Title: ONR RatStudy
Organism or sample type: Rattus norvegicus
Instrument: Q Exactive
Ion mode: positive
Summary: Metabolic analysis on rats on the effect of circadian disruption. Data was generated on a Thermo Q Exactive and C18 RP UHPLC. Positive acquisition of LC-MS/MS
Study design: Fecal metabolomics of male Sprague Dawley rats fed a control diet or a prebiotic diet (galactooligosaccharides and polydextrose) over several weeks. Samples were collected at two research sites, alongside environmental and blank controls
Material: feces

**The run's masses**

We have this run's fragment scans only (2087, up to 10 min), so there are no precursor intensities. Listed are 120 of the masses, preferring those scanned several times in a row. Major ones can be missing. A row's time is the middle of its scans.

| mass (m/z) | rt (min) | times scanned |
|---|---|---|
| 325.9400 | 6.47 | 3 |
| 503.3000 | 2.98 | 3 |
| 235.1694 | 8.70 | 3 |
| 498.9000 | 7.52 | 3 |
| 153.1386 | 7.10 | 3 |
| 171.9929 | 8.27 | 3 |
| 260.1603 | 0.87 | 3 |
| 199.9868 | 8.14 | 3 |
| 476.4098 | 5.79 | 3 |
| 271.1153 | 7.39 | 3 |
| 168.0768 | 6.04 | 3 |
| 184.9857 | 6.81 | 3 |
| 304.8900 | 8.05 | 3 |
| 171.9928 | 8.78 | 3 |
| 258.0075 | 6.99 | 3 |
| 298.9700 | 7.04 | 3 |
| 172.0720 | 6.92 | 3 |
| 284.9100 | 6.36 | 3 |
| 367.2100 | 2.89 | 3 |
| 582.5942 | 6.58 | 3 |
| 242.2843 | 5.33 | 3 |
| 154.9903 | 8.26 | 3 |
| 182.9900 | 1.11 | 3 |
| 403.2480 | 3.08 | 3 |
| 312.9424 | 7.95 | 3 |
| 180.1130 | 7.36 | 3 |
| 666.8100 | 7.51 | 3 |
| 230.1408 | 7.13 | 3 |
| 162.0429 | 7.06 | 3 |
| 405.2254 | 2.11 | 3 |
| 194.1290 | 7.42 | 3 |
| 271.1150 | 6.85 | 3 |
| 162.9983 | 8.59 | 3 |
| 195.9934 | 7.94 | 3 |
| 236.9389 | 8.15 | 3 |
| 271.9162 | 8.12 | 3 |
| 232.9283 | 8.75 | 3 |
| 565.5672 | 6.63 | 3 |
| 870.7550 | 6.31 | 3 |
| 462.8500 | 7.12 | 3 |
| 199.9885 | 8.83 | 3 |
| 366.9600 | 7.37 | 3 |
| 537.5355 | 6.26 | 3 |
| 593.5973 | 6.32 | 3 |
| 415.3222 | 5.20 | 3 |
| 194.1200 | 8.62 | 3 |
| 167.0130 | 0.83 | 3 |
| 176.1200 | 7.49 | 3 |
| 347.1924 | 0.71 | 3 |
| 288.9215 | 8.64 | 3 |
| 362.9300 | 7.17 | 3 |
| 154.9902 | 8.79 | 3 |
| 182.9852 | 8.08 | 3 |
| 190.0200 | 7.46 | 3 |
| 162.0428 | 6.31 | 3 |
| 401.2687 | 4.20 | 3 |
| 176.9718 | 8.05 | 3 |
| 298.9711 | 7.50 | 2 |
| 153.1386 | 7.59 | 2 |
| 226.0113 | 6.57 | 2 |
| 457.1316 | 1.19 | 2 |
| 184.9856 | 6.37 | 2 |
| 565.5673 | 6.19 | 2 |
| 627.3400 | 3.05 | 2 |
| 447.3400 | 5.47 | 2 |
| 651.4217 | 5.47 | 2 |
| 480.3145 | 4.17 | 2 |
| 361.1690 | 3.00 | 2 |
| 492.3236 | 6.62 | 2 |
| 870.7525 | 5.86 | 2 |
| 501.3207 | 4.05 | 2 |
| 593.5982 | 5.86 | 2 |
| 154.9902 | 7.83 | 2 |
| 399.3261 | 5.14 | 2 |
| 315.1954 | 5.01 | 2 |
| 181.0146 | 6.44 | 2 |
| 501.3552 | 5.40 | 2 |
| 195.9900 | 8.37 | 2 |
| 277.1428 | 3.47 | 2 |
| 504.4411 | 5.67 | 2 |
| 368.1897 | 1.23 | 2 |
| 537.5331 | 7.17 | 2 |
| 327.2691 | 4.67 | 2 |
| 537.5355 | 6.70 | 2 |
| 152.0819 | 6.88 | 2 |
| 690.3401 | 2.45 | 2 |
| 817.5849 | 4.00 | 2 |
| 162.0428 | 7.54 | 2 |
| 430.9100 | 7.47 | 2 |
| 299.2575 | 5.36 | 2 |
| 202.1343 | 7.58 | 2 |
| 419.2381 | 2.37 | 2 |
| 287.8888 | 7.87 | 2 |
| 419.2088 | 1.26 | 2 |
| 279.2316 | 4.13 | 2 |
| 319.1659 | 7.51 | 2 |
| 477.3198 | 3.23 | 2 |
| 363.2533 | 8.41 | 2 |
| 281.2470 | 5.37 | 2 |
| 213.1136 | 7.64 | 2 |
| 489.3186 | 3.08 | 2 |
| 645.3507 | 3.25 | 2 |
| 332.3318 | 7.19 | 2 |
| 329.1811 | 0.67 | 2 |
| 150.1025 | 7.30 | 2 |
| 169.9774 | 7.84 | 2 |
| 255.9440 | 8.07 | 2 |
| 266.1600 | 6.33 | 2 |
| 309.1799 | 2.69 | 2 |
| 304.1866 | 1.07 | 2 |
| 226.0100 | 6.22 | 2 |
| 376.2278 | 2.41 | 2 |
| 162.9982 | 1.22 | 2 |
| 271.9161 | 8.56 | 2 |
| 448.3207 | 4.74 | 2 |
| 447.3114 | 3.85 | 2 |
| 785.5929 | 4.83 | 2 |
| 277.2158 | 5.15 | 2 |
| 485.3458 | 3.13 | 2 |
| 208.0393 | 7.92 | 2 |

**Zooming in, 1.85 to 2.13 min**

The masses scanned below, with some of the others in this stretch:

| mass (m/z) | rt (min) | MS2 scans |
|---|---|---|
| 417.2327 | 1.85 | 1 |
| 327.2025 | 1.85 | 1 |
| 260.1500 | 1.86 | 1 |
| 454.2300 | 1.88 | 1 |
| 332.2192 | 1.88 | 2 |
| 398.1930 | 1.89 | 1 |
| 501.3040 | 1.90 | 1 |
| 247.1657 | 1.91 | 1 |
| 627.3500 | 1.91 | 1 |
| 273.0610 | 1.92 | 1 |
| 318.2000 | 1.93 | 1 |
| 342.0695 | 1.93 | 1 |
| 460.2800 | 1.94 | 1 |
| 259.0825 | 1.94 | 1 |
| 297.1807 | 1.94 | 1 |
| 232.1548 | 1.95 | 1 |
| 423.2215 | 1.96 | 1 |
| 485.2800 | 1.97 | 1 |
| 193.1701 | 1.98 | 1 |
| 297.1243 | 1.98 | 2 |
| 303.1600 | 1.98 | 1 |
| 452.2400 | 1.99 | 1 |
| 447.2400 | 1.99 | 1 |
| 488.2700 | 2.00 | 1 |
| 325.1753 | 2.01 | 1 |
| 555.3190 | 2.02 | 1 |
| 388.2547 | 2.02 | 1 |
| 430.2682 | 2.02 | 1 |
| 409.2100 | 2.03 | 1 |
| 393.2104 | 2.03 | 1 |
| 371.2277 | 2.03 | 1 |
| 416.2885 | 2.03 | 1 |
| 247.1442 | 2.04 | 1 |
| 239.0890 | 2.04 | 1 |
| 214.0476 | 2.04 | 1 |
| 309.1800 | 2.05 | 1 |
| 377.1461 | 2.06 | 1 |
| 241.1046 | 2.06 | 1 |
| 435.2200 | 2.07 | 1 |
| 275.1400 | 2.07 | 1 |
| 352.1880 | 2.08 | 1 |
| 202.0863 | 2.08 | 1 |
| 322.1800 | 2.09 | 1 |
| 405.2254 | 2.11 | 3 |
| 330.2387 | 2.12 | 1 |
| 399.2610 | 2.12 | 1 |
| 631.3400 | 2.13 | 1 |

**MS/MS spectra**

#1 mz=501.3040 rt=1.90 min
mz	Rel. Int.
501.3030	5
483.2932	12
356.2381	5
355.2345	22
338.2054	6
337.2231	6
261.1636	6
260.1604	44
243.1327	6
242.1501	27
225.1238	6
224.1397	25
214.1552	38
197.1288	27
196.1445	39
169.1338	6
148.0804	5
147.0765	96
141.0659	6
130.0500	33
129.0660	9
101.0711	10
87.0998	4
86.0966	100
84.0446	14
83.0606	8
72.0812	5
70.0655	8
C22H41N6O7+; most likely C22H40N6O7 as [M+H]+. No structure assigned. Likely class: Polypeptides.
Peaks: 501.3030 = C22H41N6O7+ precursor; 483.2932 = C22H39N6O6+ (loss of H2O); 355.2345 = C17H31N4O4+; 260.1604 = C11H22N3O4+; 242.1501 = C11H20N3O3+; 225.1238 = C11H17N2O3+; 224.1397 = C11H18N3O2+; 214.1552 = C10H20N3O2+; 197.1288 = C10H17N2O2+; 196.1445 = C10H18N3O+; 169.1338 = C9H17N2O+; 147.0765 = C5H11N2O3+; 141.0659 = C6H9N2O2+; 130.0500 = C5H8NO3+; 129.0660 = C5H9N2O2+; 101.0711 = C4H9N2O+; 86.0966 = C5H12N+; 84.0446 = C4H6NO+; 83.0606 = C4H7N2+; 72.0812 = C4H10N+; 70.0655 = C4H8N+
Candidates for C22H40N6O7 [M+H]+, with the chance of each: 0.11 CC(C)CC(NC(=O)C(N)CCC(N)=O)C(=O)NC(CC(C)C)C(=O)NC(CCC(N)=O)C(=O)O (in silico); 0.04 CCC(C)C(NC(=O)C(N)CCC(N)=O)C(=O)NC(CC(C)C)C(=O)NC(CCC(N)=O)C(=O)O (in silico); 0.85 other

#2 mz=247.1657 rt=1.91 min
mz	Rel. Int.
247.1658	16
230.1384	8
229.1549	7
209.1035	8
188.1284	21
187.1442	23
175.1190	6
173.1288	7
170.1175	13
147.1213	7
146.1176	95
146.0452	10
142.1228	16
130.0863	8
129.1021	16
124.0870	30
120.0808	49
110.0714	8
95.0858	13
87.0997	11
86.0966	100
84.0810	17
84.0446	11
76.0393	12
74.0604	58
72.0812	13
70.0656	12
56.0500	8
C11H23N2O4+; most likely C11H22N2O4 as [M+H]+. No structure assigned. Likely class: Carboxylic acids and derivatives.
Peaks: 247.1658 = C11H23N2O4+ precursor; 230.1384 = C11H20NO4+ (loss of NH3); 229.1549 = C11H21N2O3+ (loss of H2O); 188.1284 = C9H18NO3+ (loss of C2H5NO); 187.1442 = C9H19N2O2+ (loss of C2H4O2); 173.1288 = C8H17N2O2+ (loss of C3H6O2); 170.1175 = C9H16NO2+ (loss of C2H7NO2); 146.1176 = C7H16NO2+; 146.0452 = C5H8NO4+; 142.1228 = C8H16NO+; 130.0863 = C6H12NO2+; 129.1021 = C6H13N2O+; 120.0808 = C8H10N+; 95.0858 = C7H11+; 86.0966 = C5H12N+; 84.0810 = C5H10N+; 84.0446 = C4H6NO+; 76.0393 = C2H6NO2+; 74.0604 = C3H8NO+; 72.0812 = C4H10N+; 70.0656 = C4H8N+; 56.0500 = C3H6N+
Candidates for C11H22N2O4 [M+H]+, with the chance of each: 0.10 COC(=O)C(CC(C)C)NC(=O)C(N)C(C)O (in silico); 0.03 CCC(C)C(NC(=O)C(N)C(C)O)C(=O)OC (in silico); 0.87 other

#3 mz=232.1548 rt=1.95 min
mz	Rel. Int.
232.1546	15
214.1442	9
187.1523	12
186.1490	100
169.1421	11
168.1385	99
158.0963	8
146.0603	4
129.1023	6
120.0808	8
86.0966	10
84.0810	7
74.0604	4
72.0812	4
Ion formula C11H22NO4+; adduct and structure open. Likely class: Carboxylic acids and derivatives.
Peaks: 232.1546 = C11H22NO4+ precursor; 214.1442 = C11H20NO3+ (loss of H2O); 186.1490 = C10H20NO2+ (loss of CH2O2); 168.1385 = C10H18NO+ (loss of CH2O2 + H2O); 120.0808 = C8H10N+; 86.0966 = C5H12N+; 84.0810 = C5H10N+; 74.0604 = C3H8NO+; 72.0812 = C4H10N+

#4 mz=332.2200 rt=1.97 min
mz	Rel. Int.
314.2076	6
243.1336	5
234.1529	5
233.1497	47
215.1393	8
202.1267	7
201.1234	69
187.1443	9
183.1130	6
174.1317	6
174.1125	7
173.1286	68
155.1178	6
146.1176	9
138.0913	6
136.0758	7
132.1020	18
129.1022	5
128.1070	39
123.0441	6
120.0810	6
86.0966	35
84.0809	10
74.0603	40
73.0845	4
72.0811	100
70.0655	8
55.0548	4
C15H30N3O5+; most likely C15H29N3O5 as [M+H]+. No structure assigned. Likely class: Polypeptides.
Peaks: 314.2076 = C15H28N3O4+ (loss of H2O); 243.1336 = C11H19N2O4+ (loss of C4H11NO); 233.1497 = C10H21N2O4+ (loss of C5H9NO); 215.1393 = C10H19N2O3+; 201.1234 = C9H17N2O3+; 187.1443 = C9H19N2O2+; 183.1130 = C9H15N2O2+; 174.1125 = C8H16NO3+; 173.1286 = C8H17N2O2+; 155.1178 = C8H15N2O+; 146.1176 = C7H16NO2+; 138.0913 = C8H12NO+; 136.0758 = C8H10NO+; 132.1020 = C6H14NO2+; 129.1022 = C6H13N2O+; 128.1070 = C7H14NO+; 123.0441 = C7H7O2+; 120.0810 = C8H10N+; 86.0966 = C5H12N+; 84.0809 = C5H10N+; 74.0603 = C3H8NO+; 72.0811 = C4H10N+; 70.0655 = C4H8N+; 55.0548 = C4H7+
Candidates for C15H29N3O5 [M+H]+, with the chance of each: 0.13 Val-Thr-Leu, CC(C)CC(NC(=O)C(NC(=O)C(N)C(C)C)C(C)O)C(=O)O; 0.05 Val-Thr-Ile, CCC(C)C(NC(=O)C(NC(=O)C(N)C(C)C)C(C)O)C(=O)O; 0.82 other

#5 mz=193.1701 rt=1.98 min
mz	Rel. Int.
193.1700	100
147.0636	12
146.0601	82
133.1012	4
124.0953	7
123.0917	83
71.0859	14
Ion formula C12H21N2+; adduct and structure open.
Peaks: 193.1700 = C12H21N2+ precursor; 133.1012 = C10H13+ (loss of C2H8N2); 123.0917 = C7H11N2+ (loss of C5H10); 71.0859 = C5H11+

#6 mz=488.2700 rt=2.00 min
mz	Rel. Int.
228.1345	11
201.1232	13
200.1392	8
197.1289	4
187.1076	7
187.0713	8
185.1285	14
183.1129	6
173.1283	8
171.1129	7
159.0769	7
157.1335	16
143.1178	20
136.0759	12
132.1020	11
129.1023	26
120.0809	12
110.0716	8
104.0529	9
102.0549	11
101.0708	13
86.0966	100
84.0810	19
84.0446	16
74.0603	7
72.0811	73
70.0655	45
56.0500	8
C21H38N5O8+; most likely C21H37N5O8 as [M+H]+. No structure assigned.
Peaks: 228.1345 = C10H18N3O3+; 201.1232 = C9H17N2O3+; 200.1392 = C9H18N3O2+; 197.1289 = C10H17N2O2+; 187.1076 = C8H15N2O3+; 187.0713 = C7H11N2O4+; 185.1285 = C9H17N2O2+; 183.1129 = C9H15N2O2+; 173.1283 = C8H17N2O2+; 171.1129 = C8H15N2O2+; 159.0769 = C6H11N2O3+; 157.1335 = C8H17N2O+; 143.1178 = C7H15N2O+; 136.0759 = C8H10NO+; 132.1020 = C6H14NO2+; 129.1023 = C6H13N2O+; 120.0809 = C8H10N+; 110.0716 = C5H8N3+; 102.0549 = C4H8NO2+; 101.0708 = C4H9N2O+; 86.0966 = C5H12N+; 84.0810 = C5H10N+; 84.0446 = C4H6NO+; 74.0603 = C3H8NO+; 72.0811 = C4H10N+; 70.0655 = C4H8N+; 56.0500 = C3H6N+

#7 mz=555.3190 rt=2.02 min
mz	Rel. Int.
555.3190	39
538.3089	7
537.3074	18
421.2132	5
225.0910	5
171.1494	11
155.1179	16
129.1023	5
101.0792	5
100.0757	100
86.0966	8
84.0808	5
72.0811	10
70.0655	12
Best ion formula, uncertain: C30H43N4O6+. A better scan would help confirm this.
Peaks: 555.3190 = C30H43N4O6+ precursor; 537.3074 = C30H41N4O5+ (loss of H2O); 421.2132 = C25H29N2O4+; 225.0910 = C15H13O2+; 171.1494 = C9H19N2O+; 155.1179 = C8H15N2O+; 129.1023 = C6H13N2O+; 100.0757 = C5H10NO+; 86.0966 = C5H12N+; 84.0808 = C5H10N+; 72.0811 = C4H10N+; 70.0655 = C4H8N+

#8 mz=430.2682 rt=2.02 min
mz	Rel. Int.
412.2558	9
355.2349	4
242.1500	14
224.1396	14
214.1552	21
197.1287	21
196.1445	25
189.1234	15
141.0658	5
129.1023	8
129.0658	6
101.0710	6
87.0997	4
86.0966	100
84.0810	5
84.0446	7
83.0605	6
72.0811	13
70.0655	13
C19H36N5O6+; most likely C19H35N5O6 as [M+H]+. No structure assigned. Likely class: Polypeptides.
Peaks: 412.2558 = C19H34N5O5+ (loss of H2O); 355.2349 = C17H31N4O4+ (loss of C2H5NO2); 242.1500 = C11H20N3O3+; 224.1396 = C11H18N3O2+; 214.1552 = C10H20N3O2+; 197.1287 = C10H17N2O2+; 196.1445 = C10H18N3O+; 189.1234 = C8H17N2O3+; 141.0658 = C6H9N2O2+; 129.1023 = C6H13N2O+; 129.0658 = C5H9N2O2+; 101.0710 = C4H9N2O+; 86.0966 = C5H12N+; 84.0810 = C5H10N+; 84.0446 = C4H6NO+; 83.0605 = C4H7N2+; 72.0811 = C4H10N+; 70.0655 = C4H8N+
Candidates for C19H35N5O6 [M+H]+, with the chance of each: 0.17 CC(C)CC(NC(=O)C(N)CCC(N)=O)C(=O)NC(CC(C)C)C(=O)NCC(=O)O; 0.83 other

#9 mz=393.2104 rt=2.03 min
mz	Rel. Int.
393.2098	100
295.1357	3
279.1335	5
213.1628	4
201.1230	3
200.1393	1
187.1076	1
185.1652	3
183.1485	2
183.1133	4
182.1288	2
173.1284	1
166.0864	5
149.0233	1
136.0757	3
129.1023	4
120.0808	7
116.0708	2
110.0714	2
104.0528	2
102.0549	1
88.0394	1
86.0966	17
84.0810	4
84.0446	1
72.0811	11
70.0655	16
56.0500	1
Best ion formula, uncertain: C17H30N4NaO5+. This spectrum alone may not be enough to confirm it.
Peaks: 393.2098 = C17H30N4NaO5+ precursor; 201.1230 = C9H17N2O3+; 200.1393 = C9H18N3O2+; 187.1076 = C8H15N2O3+; 185.1652 = C10H21N2O+; 183.1485 = C10H19N2O+; 182.1288 = C9H16N3O+; 173.1284 = C8H17N2O2+; 166.0864 = C9H12NO2+; 149.0233 = C8H5O3+; 136.0757 = C8H10NO+; 129.1023 = C6H13N2O+; 120.0808 = C8H10N+; 116.0708 = C5H10NO2+; 110.0714 = C5H8N3+; 102.0549 = C4H8NO2+; 88.0394 = C3H6NO2+; 86.0966 = C5H12N+; 84.0810 = C5H10N+; 84.0446 = C4H6NO+; 72.0811 = C4H10N+; 70.0655 = C4H8N+; 56.0500 = C3H6N+

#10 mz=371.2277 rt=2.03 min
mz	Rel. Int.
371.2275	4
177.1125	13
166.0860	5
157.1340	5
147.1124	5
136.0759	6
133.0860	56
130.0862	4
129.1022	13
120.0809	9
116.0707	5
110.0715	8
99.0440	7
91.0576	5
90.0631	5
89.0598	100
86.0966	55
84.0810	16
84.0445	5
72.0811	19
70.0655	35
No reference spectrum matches. No confident formula. Fragments with one fitting formula: 120.0809 C8H10N+, 89.0598 C4H9O2+, 86.0966 C5H12N+, 84.0810 C5H10N+, 84.0445 C4H6NO+, 72.0811 C4H10N+, 70.0655 C4H8N+. Possible markers: 89.0598 (polyethylene glycol unit), 86.0966 (leucine or isoleucine immonium), 84.0810 (lysine or pipecolate immonium).

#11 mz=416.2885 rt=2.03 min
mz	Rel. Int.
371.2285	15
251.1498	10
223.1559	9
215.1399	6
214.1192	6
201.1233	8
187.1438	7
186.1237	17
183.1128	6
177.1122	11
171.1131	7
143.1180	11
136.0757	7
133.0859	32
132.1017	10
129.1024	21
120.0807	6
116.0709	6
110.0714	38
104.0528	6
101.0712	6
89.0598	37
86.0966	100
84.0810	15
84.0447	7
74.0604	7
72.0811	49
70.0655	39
Best ion formula, uncertain: C18H42NO9+. A better scan would help confirm this.
Peaks: 371.2285 = C16H35O9+ (loss of C2H7N); 177.1122 = C8H17O4+; 133.0859 = C6H13O3+; 89.0598 = C4H9O2+

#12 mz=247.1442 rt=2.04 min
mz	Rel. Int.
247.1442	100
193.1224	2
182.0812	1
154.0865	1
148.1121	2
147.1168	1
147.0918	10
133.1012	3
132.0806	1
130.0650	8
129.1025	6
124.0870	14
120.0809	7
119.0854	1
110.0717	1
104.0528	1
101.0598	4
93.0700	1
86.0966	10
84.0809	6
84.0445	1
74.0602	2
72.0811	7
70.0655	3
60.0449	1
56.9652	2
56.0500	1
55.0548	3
Ion formula C14H19N2O2+; adduct and structure open.
Peaks: 247.1442 = C14H19N2O2+ precursor; 193.1224 = C12H17O2+ (loss of C2H2N2); 154.0865 = C8H12NO2+ (loss of C6H7N); 148.1121 = C10H14N+ (loss of C4H5NO2); 147.1168 = C11H15+; 147.0918 = C9H11N2+; 133.1012 = C10H13+; 132.0806 = C9H10N+; 130.0650 = C9H8N+; 129.1025 = C6H13N2O+; 120.0809 = C8H10N+; 119.0854 = C9H11+; 101.0598 = C5H9O2+; 93.0700 = C7H9+; 86.0966 = C5H12N+; 84.0809 = C5H10N+; 84.0445 = C4H6NO+; 74.0602 = C3H8NO+; 72.0811 = C4H10N+; 70.0655 = C4H8N+; 60.0449 = C2H6NO+; 56.0500 = C3H6N+; 55.0548 = C4H7+

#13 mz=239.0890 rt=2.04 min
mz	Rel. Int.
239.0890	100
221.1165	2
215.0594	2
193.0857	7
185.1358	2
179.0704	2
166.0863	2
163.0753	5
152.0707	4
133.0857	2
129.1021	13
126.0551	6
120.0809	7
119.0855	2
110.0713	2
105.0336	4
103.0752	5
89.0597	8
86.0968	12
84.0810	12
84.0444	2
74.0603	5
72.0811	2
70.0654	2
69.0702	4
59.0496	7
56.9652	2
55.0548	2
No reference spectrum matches. No confident formula. Fragments with one fitting formula: 120.0809 C8H10N+, 89.0597 C4H9O2+, 86.0968 C5H12N+, 84.0810 C5H10N+, 84.0444 C4H6NO+, 74.0603 C3H8NO+, 72.0811 C4H10N+, 70.0654 C4H8N+, 69.0702 C5H9+, 59.0496 C3H7O+, 55.0548 C4H7+. Possible markers: 120.0809 (phenylalanine immonium), 89.0597 (polyethylene glycol unit), 86.0968 (leucine or isoleucine immonium).

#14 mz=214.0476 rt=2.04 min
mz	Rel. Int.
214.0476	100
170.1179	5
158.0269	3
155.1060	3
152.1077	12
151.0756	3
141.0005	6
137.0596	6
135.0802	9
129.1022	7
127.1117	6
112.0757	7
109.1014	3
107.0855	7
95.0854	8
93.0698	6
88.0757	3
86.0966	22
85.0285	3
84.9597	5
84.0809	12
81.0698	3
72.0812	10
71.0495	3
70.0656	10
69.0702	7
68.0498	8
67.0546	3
Best ion formula, uncertain: C7H13KNO4+.
Peaks: 214.0476 = C7H13KNO4+ precursor; 112.0757 = C6H10NO+; 95.0854 = C7H11+; 93.0698 = C7H9+; 88.0757 = C4H10NO+; 86.0966 = C5H12N+; 85.0285 = C4H5O2+; 84.0809 = C5H10N+; 81.0698 = C6H9+; 72.0812 = C4H10N+; 71.0495 = C4H7O+; 70.0656 = C4H8N+; 69.0702 = C5H9+; 68.0498 = C4H6N+; 67.0546 = C5H7+

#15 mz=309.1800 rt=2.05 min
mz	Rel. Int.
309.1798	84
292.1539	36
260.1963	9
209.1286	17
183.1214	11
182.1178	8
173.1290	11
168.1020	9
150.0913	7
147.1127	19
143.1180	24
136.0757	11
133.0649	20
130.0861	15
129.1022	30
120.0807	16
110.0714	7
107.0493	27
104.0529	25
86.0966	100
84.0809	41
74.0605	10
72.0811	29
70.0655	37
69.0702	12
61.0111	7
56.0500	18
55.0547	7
Best ion formula, uncertain: C16H25N2O4+.
Peaks: 309.1798 = C16H25N2O4+ precursor; 292.1539 = C16H22NO4+ (loss of NH3); 209.1286 = C11H17N2O2+; 182.1178 = C10H16NO2+; 173.1290 = C8H17N2O2+; 168.1020 = C9H14NO2+; 150.0913 = C9H12NO+; 147.1127 = C6H15N2O2+; 143.1180 = C7H15N2O+; 136.0757 = C8H10NO+; 133.0649 = C9H9O+; 130.0861 = C6H12NO2+; 129.1022 = C6H13N2O+; 120.0807 = C8H10N+; 107.0493 = C7H7O+; 86.0966 = C5H12N+; 84.0809 = C5H10N+; 74.0605 = C3H8NO+; 72.0811 = C4H10N+; 70.0655 = C4H8N+; 69.0702 = C5H9+; 56.0500 = C3H6N+; 55.0547 = C4H7+

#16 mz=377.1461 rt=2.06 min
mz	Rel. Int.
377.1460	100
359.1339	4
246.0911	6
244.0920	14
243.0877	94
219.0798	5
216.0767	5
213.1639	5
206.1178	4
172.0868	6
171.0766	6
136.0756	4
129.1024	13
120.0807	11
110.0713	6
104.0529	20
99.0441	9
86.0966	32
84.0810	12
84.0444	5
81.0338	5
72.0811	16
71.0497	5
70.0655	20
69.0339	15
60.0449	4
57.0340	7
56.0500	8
Likely Riboflavin, Cc1cc2nc3c(=O)[nH]c(=O)nc-3n(CC(O)C(O)C(O)CO)c2cc1C (C17H20N4O6, [M+H]+). Likely class: Pteridines and derivatives.
Peaks: 377.1460 = C17H21N4O6+ precursor; 359.1339 = C17H19N4O5+ (loss of H2O); 216.0767 = C11H10N3O2+; 206.1178 = C12H16NO2+; 172.0868 = C10H10N3+; 171.0766 = C7H11N2O3+; 136.0756 = C8H10NO+; 129.1024 = C6H13N2O+; 120.0807 = C8H10N+; 110.0713 = C5H8N3+; 99.0441 = C5H7O2+; 86.0966 = C5H12N+; 84.0810 = C5H10N+; 84.0444 = C4H6NO+; 81.0338 = C5H5O+; 72.0811 = C4H10N+; 71.0497 = C4H7O+; 70.0655 = C4H8N+; 69.0339 = C4H5O+; 60.0449 = C2H6NO+; 57.0340 = C3H5O+; 56.0500 = C3H6N+
Candidates for C17H20N4O6 [M+H]+, with the chance of each: 0.86 Riboflavin, Cc1cc2nc3c(=O)[nH]c(=O)nc-3n(CC(O)C(O)C(O)CO)c2cc1C; 0.14 other

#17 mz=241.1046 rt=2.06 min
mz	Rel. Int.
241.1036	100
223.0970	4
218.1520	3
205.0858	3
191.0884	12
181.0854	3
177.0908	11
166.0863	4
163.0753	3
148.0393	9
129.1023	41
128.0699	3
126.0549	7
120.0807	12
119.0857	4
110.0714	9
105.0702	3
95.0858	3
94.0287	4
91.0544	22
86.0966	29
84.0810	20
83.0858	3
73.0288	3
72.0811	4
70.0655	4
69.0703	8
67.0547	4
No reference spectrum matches. No confident formula. Fragments with one fitting formula: 120.0807 C8H10N+, 105.0702 C8H9+, 95.0858 C7H11+, 91.0544 C7H7+, 86.0966 C5H12N+, 84.0810 C5H10N+, 83.0858 C6H11+, 73.0288 C3H5O2+, 72.0811 C4H10N+, 70.0655 C4H8N+, 69.0703 C5H9+, 67.0547 C5H7+. Possible markers: 120.0807 (phenylalanine immonium), 91.0544 (benzyl or tropylium), 86.0966 (leucine or isoleucine immonium).

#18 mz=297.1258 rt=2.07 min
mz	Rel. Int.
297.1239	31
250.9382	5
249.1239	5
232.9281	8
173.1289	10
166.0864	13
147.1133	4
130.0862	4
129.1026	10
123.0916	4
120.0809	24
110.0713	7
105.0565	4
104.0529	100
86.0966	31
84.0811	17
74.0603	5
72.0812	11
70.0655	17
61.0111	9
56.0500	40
[M+H]+ of C14H20N2O3S. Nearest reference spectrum H-Met-Phe-OH, CSCCC(N)C(=O)NC(Cc1ccccc1)C(=O)O; the fit is partial, so an isomer is as likely. Compound class: Carboxylic acids and derivatives.
Peaks: 297.1239 = C14H21N2O3S+ precursor; 249.1239 = C13H17N2O3+ (loss of CH4S); 166.0864 = C9H12NO2+; 120.0809 = C8H10N+; 104.0529 = C4H10NS+; 86.0966 = C5H12N+; 84.0811 = C5H10N+; 74.0603 = C3H8NO+; 72.0812 = C4H10N+; 70.0655 = C4H8N+; 61.0111 = C2H5S+; 56.0500 = C3H6N+

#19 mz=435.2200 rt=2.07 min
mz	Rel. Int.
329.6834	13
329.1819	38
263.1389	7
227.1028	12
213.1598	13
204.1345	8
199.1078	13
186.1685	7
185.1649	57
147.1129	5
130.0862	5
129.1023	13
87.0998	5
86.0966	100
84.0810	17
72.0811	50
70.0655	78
Best ion formula, uncertain: C19H32N4NaO6+. Another ion of the same compound would help confirm this.
Peaks: 263.1389 = C14H19N2O3+; 213.1598 = C11H21N2O2+; 204.1345 = C8H18N3O3+; 199.1078 = C9H15N2O3+; 185.1649 = C10H21N2O+; 147.1129 = C6H15N2O2+; 130.0862 = C6H12NO2+; 129.1023 = C6H13N2O+; 86.0966 = C5H12N+; 84.0810 = C5H10N+; 72.0811 = C4H10N+; 70.0655 = C4H8N+

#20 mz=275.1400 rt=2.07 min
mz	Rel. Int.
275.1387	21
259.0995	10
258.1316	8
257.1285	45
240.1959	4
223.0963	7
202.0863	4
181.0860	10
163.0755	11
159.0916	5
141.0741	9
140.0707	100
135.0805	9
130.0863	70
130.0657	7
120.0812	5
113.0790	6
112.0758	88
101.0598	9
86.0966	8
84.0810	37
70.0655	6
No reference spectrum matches. Candidate ion formulas, none certain: C15H19N2O3+ 0.82. The first would be C15H18N2O3 as [M+H]+. Assuming C15H19N2O3+: assigned product ions: 257.1285 C15H17N2O2+, 202.0863 C12H12NO2+, 181.0860 C10H13O3+, 163.0755 C10H11O2+, 159.0916 C10H11N2+, 140.0707 C7H10NO2+, 135.0805 C9H11O+, 130.0863 C6H12NO2+, 130.0657 C9H8N+, 120.0812 C8H10N+, 112.0758 C6H10NO+, 101.0598 C5H9O2+, 86.0966 C5H12N+, 84.0810 C5H10N+, 70.0655 C4H8N+. Neutral losses: H2O to 257.1285.

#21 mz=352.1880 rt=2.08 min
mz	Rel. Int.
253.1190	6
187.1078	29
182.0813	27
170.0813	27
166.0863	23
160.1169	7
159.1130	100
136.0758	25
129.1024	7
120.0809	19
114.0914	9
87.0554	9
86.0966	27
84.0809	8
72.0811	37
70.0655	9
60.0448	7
[M+H]+ of C17H25N3O5; a weak lead is Val-Ser-Phe, CC(C)C(N)C(=O)NC(CO)C(=O)NC(Cc1ccccc1)C(=O)O or something close to it. Likely class: Polypeptides.
Peaks: 253.1190 = C12H17N2O4+ (loss of C5H9NO); 187.1078 = C8H15N2O3+; 182.0813 = C9H12NO3+; 170.0813 = C8H12NO3+; 166.0863 = C9H12NO2+; 159.1130 = C7H15N2O2+; 136.0758 = C8H10NO+; 129.1024 = C6H13N2O+; 120.0809 = C8H10N+; 114.0914 = C6H12NO+; 87.0554 = C3H7N2O+; 86.0966 = C5H12N+; 84.0809 = C5H10N+; 72.0811 = C4H10N+; 70.0655 = C4H8N+; 60.0448 = C2H6NO+

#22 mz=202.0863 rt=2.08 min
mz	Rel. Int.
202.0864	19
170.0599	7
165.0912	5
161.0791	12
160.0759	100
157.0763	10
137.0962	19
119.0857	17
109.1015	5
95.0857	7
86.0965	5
Best ion formula, uncertain: C12H12NO2+. A better scan would help confirm this.
Peaks: 202.0864 = C12H12NO2+ precursor; 170.0599 = C11H8NO+ (loss of CH4O); 160.0759 = C10H10NO+ (loss of C2H2O); 119.0857 = C9H11+ (loss of C3HNO2)

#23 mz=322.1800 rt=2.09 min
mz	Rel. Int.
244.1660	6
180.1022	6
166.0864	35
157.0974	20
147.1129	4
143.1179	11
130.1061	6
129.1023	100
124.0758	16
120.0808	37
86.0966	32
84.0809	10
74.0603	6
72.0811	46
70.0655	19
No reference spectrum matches. Candidate ion formulas, none certain: C13H28N3O4S+ 0.18. Fragments with one fitting formula: 120.0808 C8H10N+, 86.0966 C5H12N+, 84.0809 C5H10N+, 74.0603 C3H8NO+, 72.0811 C4H10N+, 70.0655 C4H8N+. Possible markers: 120.0808 (phenylalanine immonium), 86.0966 (leucine or isoleucine immonium), 70.0655 (proline immonium).

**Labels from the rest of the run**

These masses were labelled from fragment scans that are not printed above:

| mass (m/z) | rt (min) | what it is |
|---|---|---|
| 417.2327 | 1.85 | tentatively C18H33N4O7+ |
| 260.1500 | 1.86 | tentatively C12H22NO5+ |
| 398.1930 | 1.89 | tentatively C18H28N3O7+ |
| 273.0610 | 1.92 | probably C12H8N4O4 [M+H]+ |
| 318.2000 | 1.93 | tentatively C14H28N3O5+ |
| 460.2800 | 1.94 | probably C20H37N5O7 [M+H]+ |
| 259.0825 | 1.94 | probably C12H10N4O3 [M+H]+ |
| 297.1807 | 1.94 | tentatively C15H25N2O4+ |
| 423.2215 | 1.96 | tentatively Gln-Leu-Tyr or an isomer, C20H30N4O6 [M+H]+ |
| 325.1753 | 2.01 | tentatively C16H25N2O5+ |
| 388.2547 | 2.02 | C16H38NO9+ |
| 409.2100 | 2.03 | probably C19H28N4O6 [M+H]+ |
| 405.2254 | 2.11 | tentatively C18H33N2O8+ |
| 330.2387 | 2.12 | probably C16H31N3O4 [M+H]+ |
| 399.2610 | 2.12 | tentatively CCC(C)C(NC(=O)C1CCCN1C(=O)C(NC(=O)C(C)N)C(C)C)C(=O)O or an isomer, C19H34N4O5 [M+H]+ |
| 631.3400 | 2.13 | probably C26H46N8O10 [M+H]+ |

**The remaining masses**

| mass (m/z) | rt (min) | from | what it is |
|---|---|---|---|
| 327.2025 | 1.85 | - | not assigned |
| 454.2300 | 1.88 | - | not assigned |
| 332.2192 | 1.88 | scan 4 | probably C15H29N3O5 [M+H]+ |
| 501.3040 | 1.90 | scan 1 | probably C22H40N6O7 [M+H]+ |
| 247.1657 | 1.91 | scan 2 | probably C11H22N2O4 [M+H]+ |
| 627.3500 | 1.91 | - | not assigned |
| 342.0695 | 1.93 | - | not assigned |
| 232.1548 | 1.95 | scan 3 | C11H22NO4+ |
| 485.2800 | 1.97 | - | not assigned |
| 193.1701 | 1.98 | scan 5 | C12H21N2+ |
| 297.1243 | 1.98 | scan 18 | tentatively H-Met-Phe-OH or an isomer, C14H20N2O3S [M+H]+ |
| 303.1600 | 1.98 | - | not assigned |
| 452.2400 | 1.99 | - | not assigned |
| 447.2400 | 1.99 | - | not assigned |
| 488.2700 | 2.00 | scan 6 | probably C21H37N5O8 [M+H]+ |
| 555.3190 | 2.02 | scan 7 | tentatively C30H43N4O6+ |
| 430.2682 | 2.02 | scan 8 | probably C19H35N5O6 [M+H]+ |
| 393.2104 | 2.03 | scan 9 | tentatively C17H30N4NaO5+ |
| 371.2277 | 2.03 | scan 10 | not assigned |
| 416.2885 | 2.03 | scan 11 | tentatively C18H42NO9+ |
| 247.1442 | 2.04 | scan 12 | C14H19N2O2+ |
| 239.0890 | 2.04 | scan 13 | not assigned |
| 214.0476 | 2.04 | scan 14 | tentatively C7H13KNO4+ |
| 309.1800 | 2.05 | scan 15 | tentatively C16H25N2O4+ |
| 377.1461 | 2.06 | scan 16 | likely Riboflavin, C17H20N4O6 [M+H]+ |
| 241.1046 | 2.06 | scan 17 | not assigned |
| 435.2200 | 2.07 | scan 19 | tentatively C19H32N4NaO6+ |
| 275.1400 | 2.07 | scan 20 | not assigned |
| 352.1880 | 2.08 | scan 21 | tentatively Val-Ser-Phe or an isomer, C17H25N3O5 [M+H]+ |
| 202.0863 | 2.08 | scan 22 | tentatively C12H12NO2+ |
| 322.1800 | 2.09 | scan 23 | not assigned |